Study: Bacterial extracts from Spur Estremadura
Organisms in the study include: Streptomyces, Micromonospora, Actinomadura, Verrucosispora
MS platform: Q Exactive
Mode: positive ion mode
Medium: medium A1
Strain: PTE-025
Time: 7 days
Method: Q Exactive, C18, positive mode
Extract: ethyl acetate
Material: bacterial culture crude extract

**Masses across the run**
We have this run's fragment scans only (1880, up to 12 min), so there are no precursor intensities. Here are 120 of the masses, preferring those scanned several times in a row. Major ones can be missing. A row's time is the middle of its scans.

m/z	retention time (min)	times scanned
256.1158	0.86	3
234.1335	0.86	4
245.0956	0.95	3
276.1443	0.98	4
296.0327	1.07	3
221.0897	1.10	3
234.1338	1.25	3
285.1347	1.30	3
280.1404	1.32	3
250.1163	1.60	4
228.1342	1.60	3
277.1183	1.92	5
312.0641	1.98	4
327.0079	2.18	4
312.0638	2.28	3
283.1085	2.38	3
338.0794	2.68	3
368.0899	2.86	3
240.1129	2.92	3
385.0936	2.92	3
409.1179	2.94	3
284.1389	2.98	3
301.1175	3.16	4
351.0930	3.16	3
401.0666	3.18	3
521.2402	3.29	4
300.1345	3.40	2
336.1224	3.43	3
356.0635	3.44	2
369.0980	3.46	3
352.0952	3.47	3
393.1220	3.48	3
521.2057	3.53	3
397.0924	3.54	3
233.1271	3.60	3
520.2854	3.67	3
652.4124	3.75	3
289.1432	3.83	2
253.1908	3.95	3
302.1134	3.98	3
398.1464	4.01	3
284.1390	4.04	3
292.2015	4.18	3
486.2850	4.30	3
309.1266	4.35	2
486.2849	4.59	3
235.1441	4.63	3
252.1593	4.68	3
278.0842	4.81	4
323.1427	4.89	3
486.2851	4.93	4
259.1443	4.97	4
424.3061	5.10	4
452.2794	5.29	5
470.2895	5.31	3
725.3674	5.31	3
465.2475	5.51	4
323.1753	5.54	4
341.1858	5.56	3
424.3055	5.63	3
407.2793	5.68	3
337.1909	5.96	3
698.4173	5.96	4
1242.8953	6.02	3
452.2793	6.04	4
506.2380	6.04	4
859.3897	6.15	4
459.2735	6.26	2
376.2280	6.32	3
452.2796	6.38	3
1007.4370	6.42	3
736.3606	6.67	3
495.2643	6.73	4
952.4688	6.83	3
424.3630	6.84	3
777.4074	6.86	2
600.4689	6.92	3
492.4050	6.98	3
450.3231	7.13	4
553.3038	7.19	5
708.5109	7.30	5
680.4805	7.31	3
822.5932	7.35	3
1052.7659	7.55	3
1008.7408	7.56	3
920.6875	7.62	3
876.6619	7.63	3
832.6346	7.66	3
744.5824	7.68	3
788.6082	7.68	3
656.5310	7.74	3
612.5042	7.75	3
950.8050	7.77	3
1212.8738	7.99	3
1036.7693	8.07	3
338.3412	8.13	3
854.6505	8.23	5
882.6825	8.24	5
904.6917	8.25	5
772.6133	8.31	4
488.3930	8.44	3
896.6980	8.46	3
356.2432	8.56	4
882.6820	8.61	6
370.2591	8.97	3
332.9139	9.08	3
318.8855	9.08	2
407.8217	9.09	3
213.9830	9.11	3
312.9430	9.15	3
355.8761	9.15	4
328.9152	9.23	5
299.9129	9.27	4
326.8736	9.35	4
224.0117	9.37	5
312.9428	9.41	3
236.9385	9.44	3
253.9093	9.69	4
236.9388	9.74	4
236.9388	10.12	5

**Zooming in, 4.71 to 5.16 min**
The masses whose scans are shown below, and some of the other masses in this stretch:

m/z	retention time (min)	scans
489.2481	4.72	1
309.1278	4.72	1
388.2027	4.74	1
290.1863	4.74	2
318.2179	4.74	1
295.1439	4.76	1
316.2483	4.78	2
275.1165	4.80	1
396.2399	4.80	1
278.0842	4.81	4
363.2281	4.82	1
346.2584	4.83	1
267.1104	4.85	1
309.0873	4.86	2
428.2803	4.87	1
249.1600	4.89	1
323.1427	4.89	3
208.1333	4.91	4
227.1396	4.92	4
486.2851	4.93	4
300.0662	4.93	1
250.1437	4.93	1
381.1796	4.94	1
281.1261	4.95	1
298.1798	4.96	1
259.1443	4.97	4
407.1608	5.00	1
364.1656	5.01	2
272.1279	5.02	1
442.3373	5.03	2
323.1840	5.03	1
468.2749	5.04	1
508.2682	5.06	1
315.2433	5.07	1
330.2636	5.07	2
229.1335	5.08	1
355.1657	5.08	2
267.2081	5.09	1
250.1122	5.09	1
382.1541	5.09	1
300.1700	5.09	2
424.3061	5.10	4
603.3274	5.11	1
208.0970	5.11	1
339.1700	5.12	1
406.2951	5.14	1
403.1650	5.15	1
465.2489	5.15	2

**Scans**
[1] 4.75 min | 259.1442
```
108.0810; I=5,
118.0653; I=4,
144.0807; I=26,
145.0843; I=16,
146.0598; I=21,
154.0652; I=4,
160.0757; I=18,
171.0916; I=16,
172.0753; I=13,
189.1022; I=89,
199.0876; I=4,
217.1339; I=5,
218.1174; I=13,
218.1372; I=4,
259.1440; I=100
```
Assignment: The ion is C15H19N2O2+.
Annotated peaks: m/z 108.0810 C7H10N+ | m/z 118.0653 C8H8N+ | m/z 144.0807 C10H10N+ | m/z 146.0598 C9H8NO+ | m/z 154.0652 C11H8N+ | m/z 160.0757 C10H10NO+ | m/z 171.0916 C11H11N2+ | m/z 172.0753 C11H10NO+ | m/z 189.1022 C11H13N2O+ | m/z 199.0876 C12H11N2O+ | m/z 217.1339 C13H17N2O+ | m/z 218.1174 C13H16NO2+ | m/z 259.1440 C15H19N2O2+ precursor

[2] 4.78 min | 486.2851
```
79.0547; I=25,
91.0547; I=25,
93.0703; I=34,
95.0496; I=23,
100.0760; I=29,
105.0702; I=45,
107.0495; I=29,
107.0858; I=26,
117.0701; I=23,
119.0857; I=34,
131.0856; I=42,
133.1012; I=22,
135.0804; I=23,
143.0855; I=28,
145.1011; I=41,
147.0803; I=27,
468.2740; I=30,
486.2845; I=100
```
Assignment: Likely formula C28H39NO6 ([M+H]+, ion C28H40NO6+).
Annotated peaks: m/z 79.0547 C6H7+ | m/z 91.0547 C7H7+ | m/z 93.0703 C7H9+ | m/z 95.0496 C6H7O+ | m/z 100.0760 C5H10NO+ | m/z 105.0702 C8H9+ | m/z 107.0495 C7H7O+ | m/z 107.0858 C8H11+ | m/z 117.0701 C9H9+ | m/z 119.0857 C9H11+ | m/z 131.0856 C10H11+ | m/z 133.1012 C10H13+ | m/z 135.0804 C9H11O+ | m/z 143.0855 C11H11+ | m/z 145.1011 C11H13+ | m/z 147.0803 C10H11O+ | m/z 468.2740 C28H38NO5+ | m/z 486.2845 C28H40NO6+ precursor

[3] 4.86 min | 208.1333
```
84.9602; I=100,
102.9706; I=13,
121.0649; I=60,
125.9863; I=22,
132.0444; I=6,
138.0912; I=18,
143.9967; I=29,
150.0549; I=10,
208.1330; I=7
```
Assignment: The ion is C12H18NO2+. Some main peaks are unassigned, so the spectrum may be mixed.

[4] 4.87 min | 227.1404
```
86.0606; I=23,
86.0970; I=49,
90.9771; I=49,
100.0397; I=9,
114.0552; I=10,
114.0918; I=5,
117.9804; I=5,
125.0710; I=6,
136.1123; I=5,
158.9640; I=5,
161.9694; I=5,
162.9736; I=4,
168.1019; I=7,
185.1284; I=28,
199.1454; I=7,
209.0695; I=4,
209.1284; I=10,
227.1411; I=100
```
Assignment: Neutral losses: CO to 199.1454. By mass alone: 136.1123 C9H14N+, 114.0918 C6H12NO+, 114.0552 C5H8NO2+, 100.0397 C4H6NO2+, 86.0970 C5H12N+, 86.0606 C4H8NO+. Possible markers: 86.0970 (leucine or isoleucine immonium). No confident formula. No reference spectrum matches.

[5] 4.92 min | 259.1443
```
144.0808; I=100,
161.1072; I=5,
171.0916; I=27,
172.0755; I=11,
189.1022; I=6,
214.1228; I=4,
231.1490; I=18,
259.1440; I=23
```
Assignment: Likely formula C15H18N2O2 ([M+H]+, ion C15H19N2O2+). Class: Indoles and derivatives.
Ranked candidates for C15H18N2O2 [M+H]+: CCCC(=O)N(C=O)CCc1c[nH]c2ccccc12 (in silico): 11% | CC(C)C(=O)N(C=O)CCc1c[nH]c2ccccc12 (in silico): 3% | other: 86%
Annotated peaks: m/z 144.0808 C10H10N+ | m/z 161.1072 C10H13N2+ | m/z 171.0916 C11H11N2+ | m/z 172.0755 C11H10NO+ | m/z 189.1022 C11H13N2O+ | m/z 214.1228 C14H16NO+ | m/z 231.1490 C14H19N2O+ | m/z 259.1440 C15H19N2O2+ precursor

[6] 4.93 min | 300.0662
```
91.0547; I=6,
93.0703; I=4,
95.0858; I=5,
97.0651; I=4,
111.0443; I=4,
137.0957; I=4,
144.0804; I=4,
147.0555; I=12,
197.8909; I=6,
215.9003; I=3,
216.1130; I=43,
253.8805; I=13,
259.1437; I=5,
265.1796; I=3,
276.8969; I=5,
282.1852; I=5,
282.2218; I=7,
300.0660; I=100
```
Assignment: By mass alone: 144.0804 C10H10N+, 97.0651 C6H9O+, 95.0858 C7H11+, 93.0703 C7H9+, 91.0547 C7H7+. Formula candidates: C13H16Cl2N3O+ 0.11. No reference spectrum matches.

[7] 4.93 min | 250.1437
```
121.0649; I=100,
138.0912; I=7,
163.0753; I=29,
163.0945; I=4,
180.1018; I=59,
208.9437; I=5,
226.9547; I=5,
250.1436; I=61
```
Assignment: The ion is C14H20NO3+.
Annotated peaks: m/z 121.0649 C8H9O+ | m/z 138.0912 C8H12NO+ | m/z 163.0753 C10H11O2+ | m/z 180.1018 C10H14NO2+ | m/z 250.1436 C14H20NO3+ precursor

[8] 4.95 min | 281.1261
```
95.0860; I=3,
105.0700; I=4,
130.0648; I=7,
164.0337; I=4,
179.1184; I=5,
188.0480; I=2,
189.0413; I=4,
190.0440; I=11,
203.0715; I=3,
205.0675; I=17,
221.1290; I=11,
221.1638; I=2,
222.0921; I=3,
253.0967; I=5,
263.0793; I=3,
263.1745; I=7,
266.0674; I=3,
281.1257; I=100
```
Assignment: Appears at about the same time as scan 5, and the two masses fit one molecule, C15H18N2O2, as [M+H]+ there and [M+Na]+ here. That would make the ion C15H18N2NaO2+.

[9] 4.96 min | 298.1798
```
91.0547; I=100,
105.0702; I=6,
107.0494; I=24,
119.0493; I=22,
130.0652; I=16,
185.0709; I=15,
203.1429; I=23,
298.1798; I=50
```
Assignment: The ion is C19H24NO2+.
Annotated peaks: m/z 91.0547 C7H7+ | m/z 105.0702 C8H9+ | m/z 107.0494 C7H7O+ | m/z 119.0493 C8H7O+ | m/z 130.0652 C9H8N+ | m/z 203.1429 C14H19O+ | m/z 298.1798 C19H24NO2+ precursor

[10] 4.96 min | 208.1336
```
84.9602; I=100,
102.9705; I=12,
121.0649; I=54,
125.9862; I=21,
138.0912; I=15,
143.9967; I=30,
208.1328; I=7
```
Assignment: The ion is C12H18NO2+. Some main peaks are unassigned, so the spectrum may be mixed.

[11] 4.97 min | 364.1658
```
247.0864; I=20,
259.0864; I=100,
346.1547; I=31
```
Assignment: Likely formula C21H21N3O3 ([M+H]+, ion C21H22N3O3+).
Ranked candidates for C21H21N3O3 [M+H]+: CC(C)C(=O)NCCC1(O)c2ccccc2-n2c1nc1ccccc1c2=O (in silico): 11% | CCCC(=O)NCCC1(O)c2ccccc2-n2c1nc1ccccc1c2=O (in silico): 6% | other: 83%
Annotated peaks: m/z 247.0864 C16H11N2O+ | m/z 259.0864 C17H11N2O+ | m/z 346.1547 C21H20N3O2+

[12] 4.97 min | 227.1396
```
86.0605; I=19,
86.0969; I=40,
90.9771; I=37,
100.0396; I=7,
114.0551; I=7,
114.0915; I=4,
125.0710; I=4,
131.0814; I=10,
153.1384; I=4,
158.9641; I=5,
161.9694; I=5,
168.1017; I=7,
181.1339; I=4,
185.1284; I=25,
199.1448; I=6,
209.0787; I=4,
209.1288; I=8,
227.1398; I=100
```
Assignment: [M+H]+ of C11H18N2O3; a weak lead is cyclo(L-Leu-L-4-Hyp), CC(C)CC1NC(=O)C2CC(O)CN2C1=O or something close to it. Class: Carboxylic acids and derivatives.
Ranked candidates for C11H18N2O3 [M+H]+: cyclo(L-Leu-L-4-Hyp), CC(C)CC1NC(=O)C2CC(O)CN2C1=O: 9% | CCC(C)C1NC(=O)C2CC(O)CN2C1=O: 3% | other: 88%
Annotated peaks: m/z 86.0605 C4H8NO+ | m/z 86.0969 C5H12N+ | m/z 100.0396 C4H6NO2+ | m/z 114.0551 C5H8NO2+ | m/z 114.0915 C6H12NO+ | m/z 125.0710 C6H9N2O+ | m/z 131.0814 C5H11N2O2+ | m/z 153.1384 C9H17N2+ | m/z 168.1017 C9H14NO2+ | m/z 181.1339 C10H17N2O+ | m/z 185.1284 C9H17N2O2+ | m/z 199.1448 C10H19N2O2+ | m/z 209.1288 C11H17N2O2+ | m/z 227.1398 C11H19N2O3+ precursor

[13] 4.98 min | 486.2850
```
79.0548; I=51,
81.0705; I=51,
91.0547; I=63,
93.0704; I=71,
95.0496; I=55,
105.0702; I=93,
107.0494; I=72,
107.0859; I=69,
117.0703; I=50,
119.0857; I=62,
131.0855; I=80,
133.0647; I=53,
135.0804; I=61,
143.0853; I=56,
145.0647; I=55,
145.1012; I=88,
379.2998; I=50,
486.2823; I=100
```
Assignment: Likely formula C28H39NO6 ([M+H]+, ion C28H40NO6+).
Annotated peaks: m/z 79.0548 C6H7+ | m/z 81.0705 C6H9+ | m/z 91.0547 C7H7+ | m/z 93.0704 C7H9+ | m/z 95.0496 C6H7O+ | m/z 105.0702 C8H9+ | m/z 107.0494 C7H7O+ | m/z 107.0859 C8H11+ | m/z 117.0703 C9H9+ | m/z 119.0857 C9H11+ | m/z 131.0855 C10H11+ | m/z 133.0647 C9H9O+ | m/z 135.0804 C9H11O+ | m/z 143.0853 C11H11+ | m/z 145.0647 C10H9O+ | m/z 145.1012 C11H13+ | m/z 379.2998 C27H39O+ | m/z 486.2823 C28H40NO6+ precursor

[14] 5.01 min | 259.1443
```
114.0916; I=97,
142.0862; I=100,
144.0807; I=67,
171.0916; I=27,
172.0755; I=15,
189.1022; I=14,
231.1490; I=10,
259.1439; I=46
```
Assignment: Likely formula C15H18N2O2 ([M+H]+, ion C15H19N2O2+).
Annotated peaks: m/z 114.0916 C6H12NO+ | m/z 142.0862 C7H12NO2+ | m/z 144.0807 C10H10N+ | m/z 171.0916 C11H11N2+ | m/z 172.0755 C11H10NO+ | m/z 189.1022 C11H13N2O+ | m/z 231.1490 C14H19N2O+ | m/z 259.1439 C15H19N2O2+ precursor

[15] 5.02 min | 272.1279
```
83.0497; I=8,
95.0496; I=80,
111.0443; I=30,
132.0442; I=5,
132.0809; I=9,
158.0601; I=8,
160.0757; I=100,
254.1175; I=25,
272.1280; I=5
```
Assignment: Likely formula C16H17NO3 ([M+H]+, ion C16H18NO3+).
Annotated peaks: m/z 83.0497 C5H7O+ | m/z 95.0496 C6H7O+ | m/z 111.0443 C6H7O2+ | m/z 132.0442 C8H6NO+ | m/z 132.0809 C9H10N+ | m/z 158.0601 C10H8NO+ | m/z 160.0757 C10H10NO+ | m/z 254.1175 C16H16NO2+ | m/z 272.1280 C16H18NO3+ precursor

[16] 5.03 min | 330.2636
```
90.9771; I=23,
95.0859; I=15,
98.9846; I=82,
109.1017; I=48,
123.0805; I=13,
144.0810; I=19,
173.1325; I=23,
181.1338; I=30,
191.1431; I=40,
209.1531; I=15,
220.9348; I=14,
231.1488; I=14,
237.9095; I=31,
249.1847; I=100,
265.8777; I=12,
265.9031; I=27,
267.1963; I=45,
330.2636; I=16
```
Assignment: The ion is C18H36NO4+. Some main peaks are unassigned, so the spectrum may be mixed.

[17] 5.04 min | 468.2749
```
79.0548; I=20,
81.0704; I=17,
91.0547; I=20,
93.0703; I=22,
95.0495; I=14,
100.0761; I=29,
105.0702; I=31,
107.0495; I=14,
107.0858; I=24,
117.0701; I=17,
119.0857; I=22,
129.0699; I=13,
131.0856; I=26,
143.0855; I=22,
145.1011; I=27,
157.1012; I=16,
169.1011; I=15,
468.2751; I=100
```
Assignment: The ion is C28H38NO5+.
Ranked candidates for C28H39NO6 [M+H-H2O]+: Dracolactam B, CC1=CC=CC2OC(CC2O)C(O)C(O)C(C)C=CC=CC=CC(=O)NC(C)CC(O)C=CC=C1: 10% | other: 90%
Annotated peaks: m/z 79.0548 C6H7+ | m/z 81.0704 C6H9+ | m/z 91.0547 C7H7+ | m/z 93.0703 C7H9+ | m/z 95.0495 C6H7O+ | m/z 100.0761 C5H10NO+ | m/z 105.0702 C8H9+ | m/z 107.0495 C7H7O+ | m/z 107.0858 C8H11+ | m/z 117.0701 C9H9+ | m/z 119.0857 C9H11+ | m/z 129.0699 C10H9+ | m/z 131.0856 C10H11+ | m/z 143.0855 C11H11+ | m/z 145.1011 C11H13+ | m/z 157.1012 C12H13+ | m/z 169.1011 C13H13+ | m/z 468.2751 C28H38NO5+ precursor

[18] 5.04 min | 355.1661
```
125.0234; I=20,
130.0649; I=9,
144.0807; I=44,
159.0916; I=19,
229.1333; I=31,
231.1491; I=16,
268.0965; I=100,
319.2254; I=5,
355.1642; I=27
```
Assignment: Likely formula C20H22N2O4 ([M+H]+, ion C20H23N2O4+).
Annotated peaks: m/z 125.0234 C6H5O3+ | m/z 130.0649 C9H8N+ | m/z 144.0807 C10H10N+ | m/z 159.0916 C10H11N2+ | m/z 229.1333 C14H17N2O+ | m/z 231.1491 C14H19N2O+ | m/z 268.0965 C16H14NO3+ | m/z 355.1642 C20H23N2O4+ precursor

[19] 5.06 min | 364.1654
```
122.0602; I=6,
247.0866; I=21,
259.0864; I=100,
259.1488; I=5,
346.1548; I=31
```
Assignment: Likely formula C21H21N3O3 ([M+H]+, ion C21H22N3O3+).
Ranked candidates for C21H21N3O3 [M+H]+: CC(C)C(=O)NCCC1(O)c2ccccc2-n2c1nc1ccccc1c2=O (in silico): 11% | CCCC(=O)NCCC1(O)c2ccccc2-n2c1nc1ccccc1c2=O (in silico): 6% | other: 83%
Annotated peaks: m/z 122.0602 C7H8NO+ | m/z 247.0866 C16H11N2O+ | m/z 259.0864 C17H11N2O+ | m/z 259.1488 C20H19+ | m/z 346.1548 C21H20N3O2+

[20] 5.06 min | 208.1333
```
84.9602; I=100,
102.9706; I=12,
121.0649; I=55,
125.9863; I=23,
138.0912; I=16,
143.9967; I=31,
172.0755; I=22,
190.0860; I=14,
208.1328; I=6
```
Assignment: The ion is C12H18NO2+. Some main peaks are unassigned, so the spectrum may be mixed.

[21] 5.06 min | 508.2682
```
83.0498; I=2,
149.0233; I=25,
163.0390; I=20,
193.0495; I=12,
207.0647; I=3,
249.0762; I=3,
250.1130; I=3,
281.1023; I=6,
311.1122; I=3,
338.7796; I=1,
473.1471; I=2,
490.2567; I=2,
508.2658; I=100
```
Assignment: Likely formula C28H39NO6 ([M+Na]+, ion C28H39NNaO6+). This ion alone may not settle the call.
Annotated peaks: m/z 83.0498 C5H7O+ | m/z 149.0233 C8H5O3+ | m/z 163.0390 C9H7O3+ | m/z 193.0495 C10H9O4+ | m/z 207.0647 C11H11O4+ | m/z 249.0762 C13H13O5+ | m/z 281.1023 C14H17O6+ | m/z 311.1122 C16H18NNaO4+• | m/z 490.2567 C28H37NNaO5+ | m/z 508.2658 C28H39NNaO6+ precursor

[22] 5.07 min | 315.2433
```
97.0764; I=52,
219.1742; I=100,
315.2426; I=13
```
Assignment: Tentative composition C20H31N2O+. Class: Benzene and substituted derivatives.
Annotated peaks: m/z 97.0764 C5H9N2+ | m/z 219.1742 C15H23O+ | m/z 315.2426 C20H31N2O+ precursor

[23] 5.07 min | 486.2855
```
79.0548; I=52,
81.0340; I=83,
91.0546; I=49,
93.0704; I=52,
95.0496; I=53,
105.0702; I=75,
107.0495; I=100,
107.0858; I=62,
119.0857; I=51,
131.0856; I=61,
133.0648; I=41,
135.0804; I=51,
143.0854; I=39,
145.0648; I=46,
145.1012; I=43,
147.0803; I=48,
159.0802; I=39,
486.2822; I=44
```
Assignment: Likely formula C28H39NO6 ([M+H]+, ion C28H40NO6+).
Annotated peaks: m/z 79.0548 C6H7+ | m/z 81.0340 C5H5O+ | m/z 91.0546 C7H7+ | m/z 93.0704 C7H9+ | m/z 95.0496 C6H7O+ | m/z 105.0702 C8H9+ | m/z 107.0495 C7H7O+ | m/z 107.0858 C8H11+ | m/z 119.0857 C9H11+ | m/z 131.0856 C10H11+ | m/z 133.0648 C9H9O+ | m/z 135.0804 C9H11O+ | m/z 143.0854 C11H11+ | m/z 145.0648 C10H9O+ | m/z 145.1012 C11H13+ | m/z 147.0803 C10H11O+ | m/z 159.0802 C11H11O+ | m/z 486.2822 C28H40NO6+ precursor

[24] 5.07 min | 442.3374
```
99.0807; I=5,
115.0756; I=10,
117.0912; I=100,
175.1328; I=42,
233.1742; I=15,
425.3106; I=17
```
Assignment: [M+NH4]+ of C21H44O8, probably PPG (7), CC(O)COC(C)COC(C)COC(C)COC(C)COC(C)COC(C)CO. Class: Organooxygen compounds.
Ranked candidates for C21H44O8 [M+NH4]+: PPG (7), CC(O)COC(C)COC(C)COC(C)COC(C)COC(C)COC(C)CO: 76% | CC(O)COCC(C)OCC(C)OCC(C)OCC(C)OCC(C)OCC(C)O: 4% | other: 20%
Annotated peaks: m/z 99.0807 C6H11O+ | m/z 115.0756 C6H11O2+ | m/z 117.0912 C6H13O2+ | m/z 175.1328 C9H19O3+ | m/z 233.1742 C12H25O4+ | m/z 425.3106 C21H45O8+

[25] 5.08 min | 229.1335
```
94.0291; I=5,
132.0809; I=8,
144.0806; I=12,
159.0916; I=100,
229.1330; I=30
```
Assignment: The ion is C14H17N2O+.
Annotated peaks: m/z 94.0291 C5H4NO+ | m/z 132.0809 C9H10N+ | m/z 144.0806 C10H10N+ | m/z 159.0916 C10H11N2+ | m/z 229.1330 C14H17N2O+ precursor

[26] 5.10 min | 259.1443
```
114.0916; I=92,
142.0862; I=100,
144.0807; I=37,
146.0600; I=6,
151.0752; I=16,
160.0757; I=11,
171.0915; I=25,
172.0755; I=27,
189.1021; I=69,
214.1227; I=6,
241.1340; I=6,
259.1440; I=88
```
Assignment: Likely formula C15H18N2O2 ([M+H]+, ion C15H19N2O2+).
Annotated peaks: m/z 114.0916 C6H12NO+ | m/z 142.0862 C7H12NO2+ | m/z 144.0807 C10H10N+ | m/z 146.0600 C9H8NO+ | m/z 151.0752 C9H11O2+ | m/z 160.0757 C10H10NO+ | m/z 171.0915 C11H11N2+ | m/z 172.0755 C11H10NO+ | m/z 189.1021 C11H13N2O+ | m/z 214.1227 C14H16NO+ | m/z 241.1340 C15H17N2O+ | m/z 259.1440 C15H19N2O2+ precursor

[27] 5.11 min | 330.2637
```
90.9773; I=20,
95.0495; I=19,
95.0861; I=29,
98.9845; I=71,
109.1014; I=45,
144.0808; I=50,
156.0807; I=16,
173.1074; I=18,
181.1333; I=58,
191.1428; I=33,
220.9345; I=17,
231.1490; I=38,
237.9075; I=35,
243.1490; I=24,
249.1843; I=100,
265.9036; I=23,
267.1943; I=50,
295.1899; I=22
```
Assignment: The ion is C18H36NO4+. Some main peaks are unassigned, so the spectrum may be mixed.

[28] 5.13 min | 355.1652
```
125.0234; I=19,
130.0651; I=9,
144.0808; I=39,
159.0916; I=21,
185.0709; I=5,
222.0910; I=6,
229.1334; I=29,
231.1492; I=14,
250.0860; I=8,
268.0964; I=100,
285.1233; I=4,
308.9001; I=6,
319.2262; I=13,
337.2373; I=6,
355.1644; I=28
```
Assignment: Likely formula C20H22N2O4 ([M+H]+, ion C20H23N2O4+).
Annotated peaks: m/z 125.0234 C6H5O3+ | m/z 130.0651 C9H8N+ | m/z 144.0808 C10H10N+ | m/z 159.0916 C10H11N2+ | m/z 185.0709 C11H9N2O+ | m/z 222.0910 C15H12NO+ | m/z 229.1334 C14H17N2O+ | m/z 231.1492 C14H19N2O+ | m/z 250.0860 C16H12NO2+ | m/z 268.0964 C16H14NO3+ | m/z 285.1233 C16H17N2O3+ | m/z 355.1644 C20H23N2O4+ precursor

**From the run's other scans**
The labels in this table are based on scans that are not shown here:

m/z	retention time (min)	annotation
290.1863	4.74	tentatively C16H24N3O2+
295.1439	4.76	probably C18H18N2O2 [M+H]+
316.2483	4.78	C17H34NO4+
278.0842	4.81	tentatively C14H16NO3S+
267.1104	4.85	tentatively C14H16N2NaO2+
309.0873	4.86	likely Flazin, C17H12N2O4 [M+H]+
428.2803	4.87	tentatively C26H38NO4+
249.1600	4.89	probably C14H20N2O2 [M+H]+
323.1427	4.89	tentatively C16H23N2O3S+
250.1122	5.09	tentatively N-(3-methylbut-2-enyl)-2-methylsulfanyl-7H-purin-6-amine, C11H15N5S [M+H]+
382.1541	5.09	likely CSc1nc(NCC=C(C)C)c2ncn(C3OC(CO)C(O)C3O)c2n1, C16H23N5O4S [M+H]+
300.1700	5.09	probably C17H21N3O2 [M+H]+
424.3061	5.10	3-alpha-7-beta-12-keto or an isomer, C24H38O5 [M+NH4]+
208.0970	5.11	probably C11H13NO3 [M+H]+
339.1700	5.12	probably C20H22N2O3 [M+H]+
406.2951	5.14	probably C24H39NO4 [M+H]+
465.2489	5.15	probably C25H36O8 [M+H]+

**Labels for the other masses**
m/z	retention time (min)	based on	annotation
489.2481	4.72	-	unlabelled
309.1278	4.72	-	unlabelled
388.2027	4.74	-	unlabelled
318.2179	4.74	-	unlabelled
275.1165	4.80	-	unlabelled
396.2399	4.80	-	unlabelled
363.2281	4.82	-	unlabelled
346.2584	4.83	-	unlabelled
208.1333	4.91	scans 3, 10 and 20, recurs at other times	probably C12H18NO2+ (the spectrum may be mixed) (perhaps background, or a peak's tail)
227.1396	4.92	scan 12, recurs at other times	tentatively cyclo(L-Leu-L-4-Hyp) or an isomer, C11H18N2O3 [M+H]+ (perhaps background, or a peak's tail)
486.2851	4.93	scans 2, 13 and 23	probably C28H39NO6 [M+H]+
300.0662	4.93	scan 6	unlabelled
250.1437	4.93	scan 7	C14H20NO3+
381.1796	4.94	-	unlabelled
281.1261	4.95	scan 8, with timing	probably [M+Na]+ of the molecule that gives 259.1443 (C15H18N2O2)
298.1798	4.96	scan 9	C19H24NO2+
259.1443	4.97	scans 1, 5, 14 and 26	probably C15H18N2O2 [M+H]+
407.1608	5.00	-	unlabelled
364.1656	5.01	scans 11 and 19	probably C21H21N3O3 [M+H]+
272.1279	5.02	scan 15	probably C16H17NO3 [M+H]+
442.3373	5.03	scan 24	likely PPG (7), C21H44O8 [M+NH4]+, usually a lab contaminant
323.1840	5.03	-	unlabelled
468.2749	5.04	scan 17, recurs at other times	C28H38NO5+ (perhaps background, or a peak's tail)
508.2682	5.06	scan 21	probably C28H39NO6 [M+Na]+
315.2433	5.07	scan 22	tentatively C20H31N2O+
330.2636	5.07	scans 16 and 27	probably C18H36NO4+ (the spectrum may be mixed)
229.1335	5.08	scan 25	C14H17N2O+
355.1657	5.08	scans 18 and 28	probably C20H22N2O4 [M+H]+
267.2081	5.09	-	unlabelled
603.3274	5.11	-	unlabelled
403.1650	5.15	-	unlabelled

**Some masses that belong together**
- At 4.97 min, 2 masses probably come from one molecule, C15H18N2O2: 259.1443 [M+H]+ and 281.1261 [M+Na]+.